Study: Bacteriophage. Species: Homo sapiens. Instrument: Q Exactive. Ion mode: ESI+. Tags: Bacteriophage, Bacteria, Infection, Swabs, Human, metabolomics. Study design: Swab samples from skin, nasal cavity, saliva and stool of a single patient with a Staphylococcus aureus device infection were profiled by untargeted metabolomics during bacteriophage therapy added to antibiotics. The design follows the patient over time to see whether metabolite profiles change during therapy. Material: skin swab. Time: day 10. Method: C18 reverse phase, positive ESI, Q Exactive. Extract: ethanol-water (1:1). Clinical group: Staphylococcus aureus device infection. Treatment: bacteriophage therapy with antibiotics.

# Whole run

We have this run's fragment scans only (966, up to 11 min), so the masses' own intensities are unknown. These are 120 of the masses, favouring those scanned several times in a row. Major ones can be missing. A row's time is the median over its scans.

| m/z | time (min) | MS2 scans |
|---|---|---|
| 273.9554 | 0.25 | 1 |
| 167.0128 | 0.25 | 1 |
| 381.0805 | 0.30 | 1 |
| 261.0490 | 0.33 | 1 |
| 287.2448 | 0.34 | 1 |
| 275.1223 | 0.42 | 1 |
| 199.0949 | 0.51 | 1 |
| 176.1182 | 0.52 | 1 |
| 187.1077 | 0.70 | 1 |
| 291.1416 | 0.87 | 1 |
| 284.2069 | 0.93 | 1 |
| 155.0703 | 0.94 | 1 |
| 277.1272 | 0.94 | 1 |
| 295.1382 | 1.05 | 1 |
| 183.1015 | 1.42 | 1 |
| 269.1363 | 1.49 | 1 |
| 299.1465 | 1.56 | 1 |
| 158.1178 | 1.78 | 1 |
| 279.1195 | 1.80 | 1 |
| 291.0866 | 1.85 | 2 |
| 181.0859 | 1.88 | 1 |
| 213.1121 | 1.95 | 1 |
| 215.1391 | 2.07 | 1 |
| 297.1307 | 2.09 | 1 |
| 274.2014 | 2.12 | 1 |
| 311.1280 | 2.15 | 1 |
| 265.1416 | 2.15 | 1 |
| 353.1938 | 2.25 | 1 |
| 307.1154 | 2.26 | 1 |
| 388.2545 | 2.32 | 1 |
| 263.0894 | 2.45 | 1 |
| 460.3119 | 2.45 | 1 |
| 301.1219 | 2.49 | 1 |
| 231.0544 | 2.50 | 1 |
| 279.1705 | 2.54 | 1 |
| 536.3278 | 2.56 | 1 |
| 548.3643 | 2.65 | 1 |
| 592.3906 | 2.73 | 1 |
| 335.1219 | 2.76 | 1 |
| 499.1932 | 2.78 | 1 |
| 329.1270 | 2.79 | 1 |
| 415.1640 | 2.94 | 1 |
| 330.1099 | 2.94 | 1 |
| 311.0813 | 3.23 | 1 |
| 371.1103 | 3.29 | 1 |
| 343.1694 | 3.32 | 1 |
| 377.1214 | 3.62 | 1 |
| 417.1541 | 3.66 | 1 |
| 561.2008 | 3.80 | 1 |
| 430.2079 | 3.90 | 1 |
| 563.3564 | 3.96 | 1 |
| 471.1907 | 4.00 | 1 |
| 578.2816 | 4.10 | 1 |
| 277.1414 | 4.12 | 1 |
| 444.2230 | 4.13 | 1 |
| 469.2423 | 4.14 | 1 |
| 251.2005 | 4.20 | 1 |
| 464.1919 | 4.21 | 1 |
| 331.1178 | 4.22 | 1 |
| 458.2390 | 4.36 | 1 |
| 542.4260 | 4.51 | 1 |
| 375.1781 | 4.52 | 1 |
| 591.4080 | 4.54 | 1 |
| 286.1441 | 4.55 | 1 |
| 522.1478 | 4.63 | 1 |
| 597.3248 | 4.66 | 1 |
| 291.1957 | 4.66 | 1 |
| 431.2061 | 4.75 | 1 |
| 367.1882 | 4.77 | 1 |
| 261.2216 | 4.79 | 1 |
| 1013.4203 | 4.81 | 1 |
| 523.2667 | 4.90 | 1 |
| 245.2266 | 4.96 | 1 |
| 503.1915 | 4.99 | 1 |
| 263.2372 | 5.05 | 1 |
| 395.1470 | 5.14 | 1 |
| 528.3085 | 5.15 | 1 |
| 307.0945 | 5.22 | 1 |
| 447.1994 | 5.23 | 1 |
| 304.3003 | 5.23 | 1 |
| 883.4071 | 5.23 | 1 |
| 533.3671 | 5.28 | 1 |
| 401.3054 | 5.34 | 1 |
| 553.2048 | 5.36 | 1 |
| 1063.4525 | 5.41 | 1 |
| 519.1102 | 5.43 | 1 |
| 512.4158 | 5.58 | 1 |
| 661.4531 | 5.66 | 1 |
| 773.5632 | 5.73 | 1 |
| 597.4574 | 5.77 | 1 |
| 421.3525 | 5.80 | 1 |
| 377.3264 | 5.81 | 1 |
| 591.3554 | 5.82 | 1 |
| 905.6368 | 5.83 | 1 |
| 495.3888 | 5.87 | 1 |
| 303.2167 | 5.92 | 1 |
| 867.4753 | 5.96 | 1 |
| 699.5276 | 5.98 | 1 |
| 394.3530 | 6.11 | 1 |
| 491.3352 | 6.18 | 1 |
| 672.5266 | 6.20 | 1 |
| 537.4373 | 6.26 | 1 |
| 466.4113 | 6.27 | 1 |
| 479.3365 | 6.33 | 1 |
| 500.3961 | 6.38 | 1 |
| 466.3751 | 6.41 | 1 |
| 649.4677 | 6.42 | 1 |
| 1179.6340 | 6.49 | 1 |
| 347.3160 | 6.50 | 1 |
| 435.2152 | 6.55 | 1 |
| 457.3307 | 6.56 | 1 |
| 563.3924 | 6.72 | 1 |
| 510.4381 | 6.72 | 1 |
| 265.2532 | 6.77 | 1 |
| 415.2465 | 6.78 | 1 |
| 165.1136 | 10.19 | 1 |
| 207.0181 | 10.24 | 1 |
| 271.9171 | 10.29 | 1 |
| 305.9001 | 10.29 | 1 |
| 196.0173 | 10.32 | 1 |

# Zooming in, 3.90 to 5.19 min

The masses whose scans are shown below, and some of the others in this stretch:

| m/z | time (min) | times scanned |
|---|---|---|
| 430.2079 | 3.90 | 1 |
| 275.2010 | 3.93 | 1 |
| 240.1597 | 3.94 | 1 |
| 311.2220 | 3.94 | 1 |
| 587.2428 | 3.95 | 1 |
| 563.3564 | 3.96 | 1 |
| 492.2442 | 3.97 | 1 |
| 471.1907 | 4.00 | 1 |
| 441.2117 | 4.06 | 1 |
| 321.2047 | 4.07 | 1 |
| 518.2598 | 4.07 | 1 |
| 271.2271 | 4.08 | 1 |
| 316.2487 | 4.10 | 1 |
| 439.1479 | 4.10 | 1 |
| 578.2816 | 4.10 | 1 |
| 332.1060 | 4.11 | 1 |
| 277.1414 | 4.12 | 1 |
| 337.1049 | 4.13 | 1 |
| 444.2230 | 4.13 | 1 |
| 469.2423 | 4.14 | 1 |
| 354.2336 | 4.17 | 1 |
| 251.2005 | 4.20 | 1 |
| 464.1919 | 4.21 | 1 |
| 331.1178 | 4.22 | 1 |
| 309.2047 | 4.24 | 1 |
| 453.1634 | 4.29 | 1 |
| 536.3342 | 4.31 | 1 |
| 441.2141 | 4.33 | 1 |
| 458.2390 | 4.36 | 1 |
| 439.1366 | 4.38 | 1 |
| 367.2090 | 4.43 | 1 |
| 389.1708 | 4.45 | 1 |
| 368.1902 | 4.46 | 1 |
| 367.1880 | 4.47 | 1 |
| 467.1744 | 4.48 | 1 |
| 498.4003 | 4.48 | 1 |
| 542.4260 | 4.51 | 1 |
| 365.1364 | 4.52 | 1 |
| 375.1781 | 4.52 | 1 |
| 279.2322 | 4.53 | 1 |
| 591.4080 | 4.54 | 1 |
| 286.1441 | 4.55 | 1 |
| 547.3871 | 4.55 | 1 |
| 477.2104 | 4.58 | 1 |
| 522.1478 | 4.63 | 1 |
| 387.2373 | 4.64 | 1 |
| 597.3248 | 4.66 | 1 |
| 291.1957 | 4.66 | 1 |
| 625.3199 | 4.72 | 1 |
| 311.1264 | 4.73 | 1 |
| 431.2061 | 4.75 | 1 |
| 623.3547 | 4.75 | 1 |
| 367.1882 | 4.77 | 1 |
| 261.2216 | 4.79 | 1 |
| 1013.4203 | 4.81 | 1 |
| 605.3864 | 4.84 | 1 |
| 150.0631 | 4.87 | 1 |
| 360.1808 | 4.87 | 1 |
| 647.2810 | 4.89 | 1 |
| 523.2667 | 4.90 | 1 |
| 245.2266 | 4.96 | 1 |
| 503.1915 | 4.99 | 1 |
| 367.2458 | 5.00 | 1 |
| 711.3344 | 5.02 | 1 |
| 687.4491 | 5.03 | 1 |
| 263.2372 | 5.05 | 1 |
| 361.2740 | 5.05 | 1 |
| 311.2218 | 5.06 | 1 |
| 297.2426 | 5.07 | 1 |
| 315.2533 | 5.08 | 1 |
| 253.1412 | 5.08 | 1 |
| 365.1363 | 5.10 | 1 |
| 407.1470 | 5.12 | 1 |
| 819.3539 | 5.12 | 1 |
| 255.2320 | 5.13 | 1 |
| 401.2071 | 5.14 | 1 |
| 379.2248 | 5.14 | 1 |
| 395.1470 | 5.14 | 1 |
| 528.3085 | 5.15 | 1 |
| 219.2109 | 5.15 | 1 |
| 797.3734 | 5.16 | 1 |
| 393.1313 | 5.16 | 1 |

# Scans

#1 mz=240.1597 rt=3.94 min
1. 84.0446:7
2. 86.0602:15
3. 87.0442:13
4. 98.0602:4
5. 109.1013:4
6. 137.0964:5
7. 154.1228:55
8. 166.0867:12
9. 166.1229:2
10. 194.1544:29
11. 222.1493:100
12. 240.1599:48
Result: Ion C13H22NO3+, likely [M+H]+ of C13H21NO3; structure open. Confidence 0.79.
Peak formulas, by exact mass: 240.1599 = precursor | 222.1493 = C13H20NO2+ (H2O lost) | 194.1544 = C12H20NO+ (CH2O2 lost) | 166.0867 = C9H12NO2+ (C4H10O lost) | 154.1228 = C9H16NO+ (C4H6O2 lost) | 137.0964 = C9H13O+ (C4H9NO2 lost) | 109.1013 = C8H13+ (C5H9NO3 lost) | 98.0602 = C5H8NO+ (C8H14O2 lost) | 87.0442 = C4H7O2+ (C9H15NO lost) | 86.0602 = C4H8NO+ (C9H14O2 lost) | 84.0446 = C4H6NO+ (C9H16O2 lost)

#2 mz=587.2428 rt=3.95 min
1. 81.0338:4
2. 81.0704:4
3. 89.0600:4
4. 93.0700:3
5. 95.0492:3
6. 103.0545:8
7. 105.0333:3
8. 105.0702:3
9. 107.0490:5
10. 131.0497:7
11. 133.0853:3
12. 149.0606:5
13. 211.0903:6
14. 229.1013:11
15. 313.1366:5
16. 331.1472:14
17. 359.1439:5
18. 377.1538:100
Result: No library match. Formula candidates: C30H39N2O8S+ 0.13. Small ions: 103.0545 C8H7+.

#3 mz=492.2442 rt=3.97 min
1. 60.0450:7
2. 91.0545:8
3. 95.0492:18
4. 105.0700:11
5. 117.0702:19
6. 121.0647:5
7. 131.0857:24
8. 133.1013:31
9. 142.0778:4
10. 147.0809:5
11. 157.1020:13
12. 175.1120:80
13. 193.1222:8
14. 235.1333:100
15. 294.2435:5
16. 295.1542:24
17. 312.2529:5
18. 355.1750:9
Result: Tentative composition C22H38NO11+. Confidence 0.81.
Peak formulas, by exact mass: 355.1750 = C18H27O7+ (C4H11NO4 lost) | 312.2529 = C18H34NO3+ (C4H4O8 lost) | 295.1542 = C16H23O5+ (C6H15NO6 lost) | 294.2435 = C18H32NO2+ (C4H6O9 lost) | 235.1333 = C14H19O3+ | 193.1222 = C12H17O2+ | 175.1120 = C12H15O+ | 157.1020 = C12H13+ | 147.0809 = C10H11O+ | 133.1013 = C10H13+ | 131.0857 = C10H11+ | 121.0647 = C8H9O+ | 117.0702 = C9H9+ | 105.0700 = C8H9+ | 95.0492 = C6H7O+ | 91.0545 = C7H7+

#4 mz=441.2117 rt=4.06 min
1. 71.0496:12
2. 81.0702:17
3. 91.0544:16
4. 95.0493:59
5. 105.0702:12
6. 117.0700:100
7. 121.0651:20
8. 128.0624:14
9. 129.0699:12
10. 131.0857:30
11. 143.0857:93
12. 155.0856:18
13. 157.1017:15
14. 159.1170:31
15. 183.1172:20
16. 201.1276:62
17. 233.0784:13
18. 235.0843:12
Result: Ion C22H33O9+, likely [M+H]+ of C22H32O9; structure open. Confidence 0.86.
Peak formulas, by exact mass: 201.1276 = C14H17O+ | 183.1172 = C14H15+ | 159.1170 = C12H15+ | 157.1017 = C12H13+ | 155.0856 = C12H11+ | 143.0857 = C11H11+ | 131.0857 = C10H11+ | 129.0699 = C10H9+ | 128.0624 = C10H8+• | 121.0651 = C8H9O+ | 117.0700 = C9H9+ | 105.0702 = C8H9+ | 95.0493 = C6H7O+ | 91.0544 = C7H7+ | 81.0702 = C6H9+ | 71.0496 = C4H7O+

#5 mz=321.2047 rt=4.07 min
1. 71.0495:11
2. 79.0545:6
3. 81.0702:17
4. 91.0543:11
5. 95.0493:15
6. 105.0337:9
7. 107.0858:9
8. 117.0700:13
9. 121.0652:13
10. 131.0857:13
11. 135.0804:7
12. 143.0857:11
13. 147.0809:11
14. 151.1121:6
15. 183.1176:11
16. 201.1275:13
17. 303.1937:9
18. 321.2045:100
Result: Tentative composition C17H30NaO4+. Another ion of the same compound would help confirm this. Confidence 0.89.
Peak formulas, by exact mass: 321.2045 = precursor | 303.1937 = C17H28NaO3+ (H2O lost) | 201.1275 = C14H17O+ | 183.1176 = C14H15+ | 151.1121 = C10H15O+ (C7H15NaO3 lost) | 147.0809 = C10H11O+ | 143.0857 = C11H11+ | 135.0804 = C9H11O+ | 131.0857 = C10H11+ | 121.0652 = C8H9O+ | 117.0700 = C9H9+ | 107.0858 = C8H11+ | 105.0337 = C7H5O+ | 95.0493 = C6H7O+ | 91.0543 = C7H7+ | 81.0702 = C6H9+ | 79.0545 = C6H7+ | 71.0495 = C4H7O+

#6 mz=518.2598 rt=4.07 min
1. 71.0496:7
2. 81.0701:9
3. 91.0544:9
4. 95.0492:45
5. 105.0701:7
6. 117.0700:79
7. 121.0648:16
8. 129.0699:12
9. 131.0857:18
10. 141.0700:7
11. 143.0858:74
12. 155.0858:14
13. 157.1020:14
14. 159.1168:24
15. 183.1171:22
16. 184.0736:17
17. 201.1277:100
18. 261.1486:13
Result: Ion C24H40NO11+, likely [M+NH4]+ of C24H36O11; structure open. Confidence 0.95.
Peak formulas, by exact mass: 261.1486 = C16H21O3+ | 201.1277 = C14H17O+ | 183.1171 = C14H15+ | 159.1168 = C12H15+ | 157.1020 = C12H13+ | 155.0858 = C12H11+ | 143.0858 = C11H11+ | 141.0700 = C11H9+ | 131.0857 = C10H11+ | 129.0699 = C10H9+ | 121.0648 = C8H9O+ | 117.0700 = C9H9+ | 105.0701 = C8H9+ | 95.0492 = C6H7O+ | 91.0544 = C7H7+ | 81.0701 = C6H9+ | 71.0496 = C4H7O+

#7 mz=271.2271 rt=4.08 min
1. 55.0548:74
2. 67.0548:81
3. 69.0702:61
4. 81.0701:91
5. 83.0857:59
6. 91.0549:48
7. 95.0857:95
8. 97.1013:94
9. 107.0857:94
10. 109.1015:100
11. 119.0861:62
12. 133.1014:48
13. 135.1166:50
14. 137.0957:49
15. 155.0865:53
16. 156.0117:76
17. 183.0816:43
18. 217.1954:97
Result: Ion C16H31O3+, likely [M+H]+ of C16H30O3; structure open. Confidence 0.76.
Peak formulas, by exact mass: 217.1954 = C16H25+ (3 H2O lost) | 137.0957 = C9H13O+ | 135.1166 = C10H15+ | 133.1014 = C10H13+ | 119.0861 = C9H11+ | 109.1015 = C8H13+ (C8H18O3 lost) | 107.0857 = C8H11+ | 97.1013 = C7H13+ (C9H18O3 lost) | 95.0857 = C7H11+ (C9H20O3 lost) | 91.0549 = C7H7+ | 83.0857 = C6H11+ (C10H20O3 lost) | 81.0701 = C6H9+ (C10H22O3 lost) | 69.0702 = C5H9+ | 67.0548 = C5H7+ | 55.0548 = C4H7+

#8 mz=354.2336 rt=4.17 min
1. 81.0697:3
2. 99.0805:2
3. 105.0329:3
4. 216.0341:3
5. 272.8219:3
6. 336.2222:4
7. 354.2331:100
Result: Tentative composition C18H34NaO5+. What was isolated is the M+1 isotope of that ion.

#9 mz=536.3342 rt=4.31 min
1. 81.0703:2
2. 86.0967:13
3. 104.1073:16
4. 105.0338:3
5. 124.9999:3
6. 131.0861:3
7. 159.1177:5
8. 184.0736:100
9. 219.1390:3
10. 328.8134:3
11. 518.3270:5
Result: A weak lead: LPC 18:2;O, C26H50NO8P, [M+H]+. Confidence 0.94.
Peak formulas, by exact mass: 184.0736 = C5H15NO4P+ | 159.1177 = C12H15+ | 104.1073 = C5H14NO+ | 86.0967 = C5H12N+

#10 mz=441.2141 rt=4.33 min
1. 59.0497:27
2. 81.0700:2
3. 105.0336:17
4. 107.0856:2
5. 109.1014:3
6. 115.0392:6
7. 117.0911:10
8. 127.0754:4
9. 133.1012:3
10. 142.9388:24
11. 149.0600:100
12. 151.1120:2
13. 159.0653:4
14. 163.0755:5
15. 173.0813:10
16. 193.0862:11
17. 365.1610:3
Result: Tentative composition C22H33O9+. Confidence 0.64.
Peak formulas, by exact mass: 193.0862 = C11H13O3+ | 173.0813 = C8H13O4+ | 163.0755 = C10H11O2+ | 149.0600 = C9H9O2+ | 117.0911 = C6H13O2+ | 115.0392 = C5H7O3+ | 105.0336 = C7H5O+ | 59.0497 = C3H7O+

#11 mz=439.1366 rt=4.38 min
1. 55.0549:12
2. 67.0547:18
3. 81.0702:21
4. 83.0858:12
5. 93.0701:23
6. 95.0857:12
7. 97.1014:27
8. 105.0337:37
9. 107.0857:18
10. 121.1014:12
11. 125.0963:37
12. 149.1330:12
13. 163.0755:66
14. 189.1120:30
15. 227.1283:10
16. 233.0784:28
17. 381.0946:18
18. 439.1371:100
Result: Ion C22H24NaO8+, likely [M+Na]+ of C22H24O8; structure open. Confidence 0.85.
Peak formulas, by exact mass: 439.1371 = precursor | 381.0946 = C19H18NaO7+ (C3H6O lost) | 233.0784 = C11H14NaO4+ | 227.1283 = C12H19O4+ | 189.1120 = C9H17O4+ | 163.0755 = C10H11O2+ | 149.1330 = C11H17+ | 125.0963 = C8H13O+ | 121.1014 = C9H13+ | 107.0857 = C8H11+ | 105.0337 = C7H5O+ | 97.1014 = C7H13+ | 95.0857 = C7H11+ | 93.0701 = C7H9+ | 83.0858 = C6H11+ | 81.0702 = C6H9+ | 67.0547 = C5H7+ | 55.0549 = C4H7+

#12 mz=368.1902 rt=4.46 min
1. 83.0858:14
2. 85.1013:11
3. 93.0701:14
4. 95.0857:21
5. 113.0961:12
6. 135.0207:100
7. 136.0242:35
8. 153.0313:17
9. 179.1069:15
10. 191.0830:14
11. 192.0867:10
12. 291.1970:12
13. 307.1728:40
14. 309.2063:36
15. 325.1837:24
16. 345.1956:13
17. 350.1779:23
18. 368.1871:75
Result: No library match. No formula scored well. Neutral losses: HNCO to 325.1837. Small ions: 113.0961 C7H13O+, 95.0857 C7H11+, 93.0701 C7H9+, 85.1013 C6H13+, 83.0858 C6H11+.

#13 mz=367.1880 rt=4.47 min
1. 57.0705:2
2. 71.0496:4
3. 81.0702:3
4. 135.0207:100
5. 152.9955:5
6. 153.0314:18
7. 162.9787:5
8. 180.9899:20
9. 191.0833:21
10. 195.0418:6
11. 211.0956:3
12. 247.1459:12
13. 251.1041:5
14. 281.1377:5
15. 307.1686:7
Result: Ion C16H32O7P+, likely [M+H]+ of C16H31O7P; structure open. Another ion of the same compound would help confirm this. Confidence 0.85.
Peak formulas, by exact mass: 251.1041 = C10H20O5P+ (C6H12O2 lost) | 247.1459 = C12H24O3P+ (C4H8O4 lost) | 195.0418 = C6H12O5P+ (C10H20O2 lost) | 191.0833 = C8H16O3P+ (C8H16O4 lost) | 180.9899 = C4H6O6P+ (C12H26O lost) | 162.9787 = C4H4O5P+ | 153.0314 = C4H10O4P+ | 152.9955 = C3H6O5P+ | 135.0207 = C4H8O3P+

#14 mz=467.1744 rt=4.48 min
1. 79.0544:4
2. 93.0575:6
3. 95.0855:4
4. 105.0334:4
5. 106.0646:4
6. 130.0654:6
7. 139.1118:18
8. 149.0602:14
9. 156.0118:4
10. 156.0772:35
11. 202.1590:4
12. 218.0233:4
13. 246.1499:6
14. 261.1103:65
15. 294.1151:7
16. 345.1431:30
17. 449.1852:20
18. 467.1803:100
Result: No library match. No formula scored well. Small ions: 156.0772 C6H10N3O2+, 139.1118 C9H15O+, 130.0654 C9H8N+, 95.0855 C7H11+, 79.0544 C6H7+.

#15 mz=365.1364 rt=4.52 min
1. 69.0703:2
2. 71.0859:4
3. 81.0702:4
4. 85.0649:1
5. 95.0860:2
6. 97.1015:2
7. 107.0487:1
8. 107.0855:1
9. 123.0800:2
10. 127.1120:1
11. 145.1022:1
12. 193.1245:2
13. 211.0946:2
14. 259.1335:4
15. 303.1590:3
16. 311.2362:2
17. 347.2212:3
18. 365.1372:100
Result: Tentative composition C20H22NaO5+. Confidence 0.74.
Peak formulas, by exact mass: 365.1372 = precursor | 259.1335 = C16H19O3+ (C4H3NaO2 lost) | 211.0946 = C9H16NaO4+ (C11H6O lost) | 145.1022 = C11H13+ | 127.1120 = C8H15O+ | 123.0800 = C8H11O+ | 107.0855 = C8H11+ | 107.0487 = C7H7O+ | 97.1015 = C7H13+ | 95.0860 = C7H11+ | 85.0649 = C5H9O+ | 81.0702 = C6H9+ | 71.0859 = C5H11+ | 69.0703 = C5H9+

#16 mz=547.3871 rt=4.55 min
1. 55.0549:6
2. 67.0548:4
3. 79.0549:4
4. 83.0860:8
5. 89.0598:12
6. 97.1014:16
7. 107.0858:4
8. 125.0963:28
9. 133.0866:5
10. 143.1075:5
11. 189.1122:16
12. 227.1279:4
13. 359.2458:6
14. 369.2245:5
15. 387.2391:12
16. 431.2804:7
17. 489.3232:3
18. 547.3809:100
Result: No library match. No formula scored well. Small ions: 133.0866 C6H13O3+, 125.0963 C8H13O+, 107.0858 C8H11+, 97.1014 C7H13+, 89.0598 C4H9O2+, 83.0860 C6H11+, 79.0549 C6H7+, 67.0548 C5H7+.

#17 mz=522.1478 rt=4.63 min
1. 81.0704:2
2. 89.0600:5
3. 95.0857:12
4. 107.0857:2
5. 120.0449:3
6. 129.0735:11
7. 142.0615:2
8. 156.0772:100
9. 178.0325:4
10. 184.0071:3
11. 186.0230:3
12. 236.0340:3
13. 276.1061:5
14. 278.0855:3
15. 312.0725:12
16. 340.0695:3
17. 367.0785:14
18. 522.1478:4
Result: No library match. No formula scored well. Small ions: 156.0772 C6H10N3O2+, 95.0857 C7H11+, 89.0600 C4H9O2+.

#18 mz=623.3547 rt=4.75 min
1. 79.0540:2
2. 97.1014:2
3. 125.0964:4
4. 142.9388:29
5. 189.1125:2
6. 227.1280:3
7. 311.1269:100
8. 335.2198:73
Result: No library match. Formula candidates: C35H52NaO8+ 0.11.

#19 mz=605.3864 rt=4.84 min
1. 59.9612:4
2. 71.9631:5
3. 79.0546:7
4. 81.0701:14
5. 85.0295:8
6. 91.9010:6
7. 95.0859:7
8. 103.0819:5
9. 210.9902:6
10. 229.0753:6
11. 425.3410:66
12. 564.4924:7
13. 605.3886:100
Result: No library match. No formula scored well. Small ions: 95.0859 C7H11+, 81.0701 C6H9+, 79.0546 C6H7+.

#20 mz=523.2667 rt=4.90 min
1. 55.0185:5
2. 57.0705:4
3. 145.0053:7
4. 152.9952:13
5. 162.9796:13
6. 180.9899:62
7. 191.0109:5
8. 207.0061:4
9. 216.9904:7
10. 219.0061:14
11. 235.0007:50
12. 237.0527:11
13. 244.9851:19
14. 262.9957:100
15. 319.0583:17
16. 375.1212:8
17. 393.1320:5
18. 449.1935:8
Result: Tentative composition C24H44O10P+. Confidence 0.57.
Peak formulas, by exact mass: 449.1935 = C20H34O9P+ (C4H10O lost) | 393.1320 = C16H26O9P+ (C8H18O lost) | 262.9957 = C8H8O8P+ | 244.9851 = C8H6O7P+ | 237.0527 = C8H14O6P+ | 235.0007 = C7H8O7P+ | 219.0061 = C7H8O6P+ | 216.9904 = C7H6O6P+ | 207.0061 = C6H8O6P+ | 191.0109 = C6H8O5P+ | 180.9899 = C4H6O6P+ | 162.9796 = C4H4O5P+ | 152.9952 = C3H6O5P+ | 145.0053 = C5H6O3P+ | 57.0705 = C4H9+ | 55.0185 = C3H3O+
Candidates for C24H43O10P [M+H]+, with the chance of each: 0.22 CCCCOC(=O)CC(C(=O)OCCCC)P(=O)(O)C(CC(=O)OCCCC)C(=O)OCCCC (in silico) | 0.78 other

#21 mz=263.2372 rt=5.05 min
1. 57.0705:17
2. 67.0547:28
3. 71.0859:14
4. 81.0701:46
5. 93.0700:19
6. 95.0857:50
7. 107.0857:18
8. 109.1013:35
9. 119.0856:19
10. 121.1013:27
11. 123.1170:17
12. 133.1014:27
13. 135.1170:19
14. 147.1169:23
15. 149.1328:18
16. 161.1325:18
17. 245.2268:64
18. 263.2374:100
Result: Composition C18H31O+; not identified further. Confidence 1.00. Likely class: Fatty Acyls.
Peak formulas, by exact mass: 263.2374 = precursor | 245.2268 = C18H29+ (H2O lost) | 161.1325 = C12H17+ (C6H14O lost) | 149.1328 = C11H17+ (C7H14O lost) | 147.1169 = C11H15+ (C7H16O lost) | 135.1170 = C10H15+ (C8H16O lost) | 133.1014 = C10H13+ (C8H18O lost) | 123.1170 = C9H15+ (C9H16O lost) | 121.1013 = C9H13+ (C9H18O lost) | 119.0856 = C9H11+ (C9H20O lost) | 109.1013 = C8H13+ (C10H18O lost) | 107.0857 = C8H11+ (C10H20O lost) | 95.0857 = C7H11+ (C11H20O lost) | 93.0700 = C7H9+ (C11H22O lost) | 81.0701 = C6H9+ (C12H22O lost) | 71.0859 = C5H11+ (C13H20O lost) | 67.0547 = C5H7+ (C13H24O lost) | 57.0705 = C4H9+

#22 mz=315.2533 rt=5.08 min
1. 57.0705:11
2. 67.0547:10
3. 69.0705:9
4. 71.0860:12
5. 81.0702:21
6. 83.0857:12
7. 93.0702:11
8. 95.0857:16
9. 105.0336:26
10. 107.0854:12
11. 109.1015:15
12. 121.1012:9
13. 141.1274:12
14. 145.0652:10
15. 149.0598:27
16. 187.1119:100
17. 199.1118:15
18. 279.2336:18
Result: Composition C18H35O4+; not identified further.

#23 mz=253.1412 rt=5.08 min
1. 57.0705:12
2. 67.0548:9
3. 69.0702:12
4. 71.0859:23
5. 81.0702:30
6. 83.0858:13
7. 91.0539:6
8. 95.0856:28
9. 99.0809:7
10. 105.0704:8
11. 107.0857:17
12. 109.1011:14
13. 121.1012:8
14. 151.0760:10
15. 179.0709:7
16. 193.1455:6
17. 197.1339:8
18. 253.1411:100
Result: Ion C12H22NaO4+, likely [M+Na]+ of C12H22O4; structure open. Confidence 0.70.
Peak formulas, by exact mass: 253.1411 = precursor | 151.0760 = C9H11O2+ | 121.1012 = C9H13+ | 109.1011 = C8H13+ (C4H9NaO4 lost) | 107.0857 = C8H11+ | 105.0704 = C8H9+ | 99.0809 = C6H11O+ (C6H11NaO3 lost) | 95.0856 = C7H11+ (C5H11NaO4 lost) | 91.0539 = C7H7+ | 83.0858 = C6H11+ (C6H11NaO4 lost) | 81.0702 = C6H9+ (C6H13NaO4 lost) | 71.0859 = C5H11+ (C7H11NaO4 lost) | 69.0702 = C5H9+ (C7H13NaO4 lost) | 67.0548 = C5H7+ (C7H15NaO4 lost) | 57.0705 = C4H9+ (C8H13NaO4 lost)
Candidates for C12H22O4 [M+Na]+, with the chance of each: 0.18 10-ethoxy-10-oxodecanoic acid, CCOC(=O)CCCCCCCCC(=O)O | 0.05 Dodecanedioic acid, O=C(O)CCCCCCCCCCC(=O)O | 0.77 other

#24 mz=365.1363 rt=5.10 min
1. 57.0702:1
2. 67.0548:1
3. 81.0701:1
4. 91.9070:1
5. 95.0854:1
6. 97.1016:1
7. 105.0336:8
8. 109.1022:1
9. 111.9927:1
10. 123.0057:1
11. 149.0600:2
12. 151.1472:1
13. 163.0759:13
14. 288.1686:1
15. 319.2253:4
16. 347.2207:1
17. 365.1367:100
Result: Tentatively Di(propylene glycol) dibenzoate, CC(COCC(C)OC(=O)c1ccccc1)OC(=O)c1ccccc1 (C20H22O5, [M+Na]+). Confidence 0.52.
Peak formulas, by exact mass: 365.1367 = precursor | 163.0759 = C10H11O2+ | 149.0600 = C9H9O2+ | 123.0057 = C4H4NaO3+ | 109.1022 = C8H13+ | 105.0336 = C7H5O+ | 97.1016 = C7H13+ | 95.0854 = C7H11+ | 81.0701 = C6H9+ | 67.0548 = C5H7+ | 57.0702 = C4H9+
Candidates for C20H22O5 [M+Na]+, with the chance of each: 0.52 Di(propylene glycol) dibenzoate, CC(COCC(C)OC(=O)c1ccccc1)OC(=O)c1ccccc1 | 0.07 3-(3-benzoyloxypropoxy)propyl benzoate, O=C(OCCCOCCCOC(=O)c1ccccc1)c1ccccc1 | 0.41 other

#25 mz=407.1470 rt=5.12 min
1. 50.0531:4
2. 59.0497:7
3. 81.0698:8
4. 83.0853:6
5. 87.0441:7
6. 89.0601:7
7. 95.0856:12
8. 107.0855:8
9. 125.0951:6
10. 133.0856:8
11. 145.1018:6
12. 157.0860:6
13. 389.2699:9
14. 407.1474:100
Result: Tentative composition C22H24NaO6+. This scan alone may not settle the call. Confidence 0.70.
Peak formulas, by exact mass: 407.1474 = precursor | 157.0860 = C8H13O3+ | 145.1018 = C11H13+ | 107.0855 = C8H11+ | 95.0856 = C7H11+ | 87.0441 = C4H7O2+ | 83.0853 = C6H11+ | 81.0698 = C6H9+ | 59.0497 = C3H7O+

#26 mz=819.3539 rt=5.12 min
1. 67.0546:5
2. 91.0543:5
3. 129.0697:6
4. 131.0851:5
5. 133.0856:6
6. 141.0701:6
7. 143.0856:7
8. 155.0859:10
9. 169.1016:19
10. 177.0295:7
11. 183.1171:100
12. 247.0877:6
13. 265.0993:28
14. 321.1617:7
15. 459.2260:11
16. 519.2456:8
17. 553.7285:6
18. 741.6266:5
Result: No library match. No formula scored well. Small ions: 169.1016 C13H13+, 155.0859 C12H11+, 143.0856 C11H11+, 141.0701 C11H9+, 129.0697 C10H9+, 67.0546 C5H7+.

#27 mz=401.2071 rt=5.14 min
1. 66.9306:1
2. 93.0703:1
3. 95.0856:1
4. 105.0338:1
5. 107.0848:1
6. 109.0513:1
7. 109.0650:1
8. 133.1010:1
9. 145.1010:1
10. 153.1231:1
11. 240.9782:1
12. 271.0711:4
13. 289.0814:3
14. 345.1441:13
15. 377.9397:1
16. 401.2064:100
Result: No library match. Formula candidates: C22H29N2O5+ 0.75. Top candidate: [M+H]+ of C22H28N2O5. If C22H29N2O5+: peaks explained: 345.1441 C18H21N2O5+, 289.0814 C14H13N2O5+, 271.0711 C14H11N2O4+, 145.1010 C11H13+, 133.1010 C10H13+, 109.0650 C7H9O+, 107.0848 C8H11+, 105.0338 C7H5O+, 95.0856 C7H11+, 93.0703 C7H9+. Neutral losses: C4H8 to 345.1441.

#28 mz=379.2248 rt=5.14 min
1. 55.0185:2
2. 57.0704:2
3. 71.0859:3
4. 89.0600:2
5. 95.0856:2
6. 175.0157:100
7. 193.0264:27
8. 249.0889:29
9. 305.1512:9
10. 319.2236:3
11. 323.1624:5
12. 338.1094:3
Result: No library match. Formula candidates: C18H36O6P+ 0.37.

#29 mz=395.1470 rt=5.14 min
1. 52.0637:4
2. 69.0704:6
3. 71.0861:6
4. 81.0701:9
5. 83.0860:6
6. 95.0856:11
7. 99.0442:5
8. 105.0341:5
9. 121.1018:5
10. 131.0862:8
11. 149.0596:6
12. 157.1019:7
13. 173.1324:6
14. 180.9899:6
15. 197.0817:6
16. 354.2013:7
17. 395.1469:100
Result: Tentative composition C21H24NaO6+. Confidence 0.65.
Peak formulas, by exact mass: 395.1469 = precursor | 197.0817 = C10H13O4+ (C11H11NaO2 lost) | 173.1324 = C13H17+ | 157.1019 = C12H13+ | 149.0596 = C9H9O2+ | 131.0862 = C10H11+ | 121.1018 = C9H13+ | 105.0341 = C7H5O+ | 99.0442 = C5H7O2+ | 95.0856 = C7H11+ | 83.0860 = C6H11+ | 81.0701 = C6H9+ | 71.0861 = C5H11+ | 69.0704 = C5H9+

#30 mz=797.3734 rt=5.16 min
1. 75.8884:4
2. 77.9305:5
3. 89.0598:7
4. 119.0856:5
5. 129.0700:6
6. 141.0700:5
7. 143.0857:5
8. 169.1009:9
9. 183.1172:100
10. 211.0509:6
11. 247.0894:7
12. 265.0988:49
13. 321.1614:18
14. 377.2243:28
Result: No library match. No formula scored well. Small ions: 169.1009 C13H13+, 143.0857 C11H11+, 129.0700 C10H9+, 89.0598 C4H9O2+.

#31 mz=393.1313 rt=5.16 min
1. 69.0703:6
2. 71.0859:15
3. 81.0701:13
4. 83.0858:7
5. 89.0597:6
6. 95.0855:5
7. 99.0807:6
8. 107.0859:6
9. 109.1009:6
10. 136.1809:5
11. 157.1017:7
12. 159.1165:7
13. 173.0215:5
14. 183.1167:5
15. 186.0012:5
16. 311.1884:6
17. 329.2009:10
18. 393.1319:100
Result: Tentative composition C21H22NaO6+. Confidence 0.66.
Peak formulas, by exact mass: 393.1319 = precursor | 183.1167 = C14H15+ | 173.0215 = C8H6NaO3+ | 159.1165 = C12H15+ | 157.1017 = C12H13+ | 109.1009 = C8H13+ | 107.0859 = C8H11+ | 99.0807 = C6H11O+ | 95.0855 = C7H11+ | 83.0858 = C6H11+ | 81.0701 = C6H9+ | 71.0859 = C5H11+ | 69.0703 = C5H9+

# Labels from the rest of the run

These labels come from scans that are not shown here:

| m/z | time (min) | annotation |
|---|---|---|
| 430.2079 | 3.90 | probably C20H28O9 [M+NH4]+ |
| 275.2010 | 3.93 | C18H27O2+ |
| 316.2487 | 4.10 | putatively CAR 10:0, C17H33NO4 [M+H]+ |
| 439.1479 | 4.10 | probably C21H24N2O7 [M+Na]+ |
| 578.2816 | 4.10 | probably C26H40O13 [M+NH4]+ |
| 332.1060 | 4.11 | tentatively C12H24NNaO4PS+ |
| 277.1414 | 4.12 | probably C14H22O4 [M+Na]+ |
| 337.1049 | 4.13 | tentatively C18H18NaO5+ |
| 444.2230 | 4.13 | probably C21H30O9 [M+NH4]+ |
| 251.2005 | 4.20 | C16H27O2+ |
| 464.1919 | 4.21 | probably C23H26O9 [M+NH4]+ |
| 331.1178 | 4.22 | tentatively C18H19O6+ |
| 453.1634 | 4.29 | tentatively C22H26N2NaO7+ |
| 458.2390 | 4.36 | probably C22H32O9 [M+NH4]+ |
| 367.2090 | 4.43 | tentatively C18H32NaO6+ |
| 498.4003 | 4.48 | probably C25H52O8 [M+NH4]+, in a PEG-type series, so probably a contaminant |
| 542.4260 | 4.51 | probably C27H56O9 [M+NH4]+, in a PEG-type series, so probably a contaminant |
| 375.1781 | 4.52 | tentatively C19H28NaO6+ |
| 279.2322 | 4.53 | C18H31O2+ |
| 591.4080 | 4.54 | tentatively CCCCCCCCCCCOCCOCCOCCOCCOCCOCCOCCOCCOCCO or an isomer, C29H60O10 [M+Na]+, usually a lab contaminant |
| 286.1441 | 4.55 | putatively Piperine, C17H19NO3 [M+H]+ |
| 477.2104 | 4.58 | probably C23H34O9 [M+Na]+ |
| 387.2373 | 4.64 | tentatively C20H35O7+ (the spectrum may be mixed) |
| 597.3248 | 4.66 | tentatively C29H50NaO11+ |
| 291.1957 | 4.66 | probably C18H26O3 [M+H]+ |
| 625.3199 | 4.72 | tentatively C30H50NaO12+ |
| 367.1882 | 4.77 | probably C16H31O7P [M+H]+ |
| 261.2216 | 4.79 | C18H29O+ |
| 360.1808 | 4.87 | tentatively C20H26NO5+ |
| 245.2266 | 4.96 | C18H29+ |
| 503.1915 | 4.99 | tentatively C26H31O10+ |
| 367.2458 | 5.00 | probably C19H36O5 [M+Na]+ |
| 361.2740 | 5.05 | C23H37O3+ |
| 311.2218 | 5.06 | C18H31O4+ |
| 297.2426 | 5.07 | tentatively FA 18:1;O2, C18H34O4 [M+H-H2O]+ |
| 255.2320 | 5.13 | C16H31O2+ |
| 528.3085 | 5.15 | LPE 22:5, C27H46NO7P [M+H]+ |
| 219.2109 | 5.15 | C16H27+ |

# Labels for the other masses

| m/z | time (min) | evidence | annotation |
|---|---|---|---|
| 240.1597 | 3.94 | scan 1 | probably C13H21NO3 [M+H]+ |
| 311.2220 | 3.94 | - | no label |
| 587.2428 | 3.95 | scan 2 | no label |
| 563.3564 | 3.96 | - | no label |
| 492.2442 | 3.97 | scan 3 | tentatively C22H38NO11+ |
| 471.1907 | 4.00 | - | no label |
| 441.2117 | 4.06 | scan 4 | probably C22H32O9 [M+H]+ |
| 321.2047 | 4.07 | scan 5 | tentatively C17H30NaO4+ |
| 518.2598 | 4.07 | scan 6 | probably C24H36O11 [M+NH4]+ |
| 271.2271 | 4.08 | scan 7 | probably C16H30O3 [M+H]+ |
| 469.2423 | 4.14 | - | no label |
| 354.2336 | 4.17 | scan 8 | perhaps an isotope peak of C18H34NaO5+ |
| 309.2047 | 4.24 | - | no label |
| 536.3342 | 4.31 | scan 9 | tentatively LPC 18:2;O, C26H50NO8P [M+H]+ |
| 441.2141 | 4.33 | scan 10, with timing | probably [M+H]+ of the molecule that gives 458.2390 (C22H32O9) |
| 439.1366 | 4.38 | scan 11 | probably C22H24O8 [M+Na]+ |
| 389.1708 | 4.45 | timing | probably [M+Na]+ of the molecule that gives 367.1880 (C16H31O7P) |
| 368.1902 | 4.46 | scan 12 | no label |
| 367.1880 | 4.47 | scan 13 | probably C16H31O7P [M+H]+ |
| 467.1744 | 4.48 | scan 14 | no label |
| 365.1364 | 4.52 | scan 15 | tentatively C20H22NaO5+ |
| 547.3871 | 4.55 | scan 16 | no label |
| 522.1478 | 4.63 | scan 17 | no label |
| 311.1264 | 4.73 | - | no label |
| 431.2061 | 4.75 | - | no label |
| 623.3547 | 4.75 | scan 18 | no label |
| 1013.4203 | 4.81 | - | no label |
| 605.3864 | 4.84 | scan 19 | no label |
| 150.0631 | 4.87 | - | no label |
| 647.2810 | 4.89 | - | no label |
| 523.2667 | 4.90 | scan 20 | tentatively C24H44O10P+ |
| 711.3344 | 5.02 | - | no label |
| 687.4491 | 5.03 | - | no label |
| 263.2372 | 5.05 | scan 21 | C18H31O+ |
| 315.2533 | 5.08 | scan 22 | probably C18H35O4+ |
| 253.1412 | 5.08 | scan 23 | probably C12H22O4 [M+Na]+ |
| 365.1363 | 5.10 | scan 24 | tentatively Di(propylene glycol) dibenzoate, C20H22O5 [M+Na]+, usually a lab contaminant |
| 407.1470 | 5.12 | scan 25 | tentatively C22H24NaO6+ |
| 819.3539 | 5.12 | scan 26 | no label |
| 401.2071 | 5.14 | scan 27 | no label |
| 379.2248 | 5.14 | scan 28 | no label |
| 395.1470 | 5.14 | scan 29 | tentatively C21H24NaO6+ |
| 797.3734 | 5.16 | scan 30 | no label |
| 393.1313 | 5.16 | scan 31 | tentatively C21H22NaO6+ |

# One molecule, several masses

- At 4.36 min, 2 masses probably come from one molecule, C22H32O9: 458.2390 [M+NH4]+ and 441.2141 [M+H]+.
- At 4.47 min, 2 masses probably come from one molecule, C16H31O7P: 367.1880 [M+H]+ and 389.1708 [M+Na]+.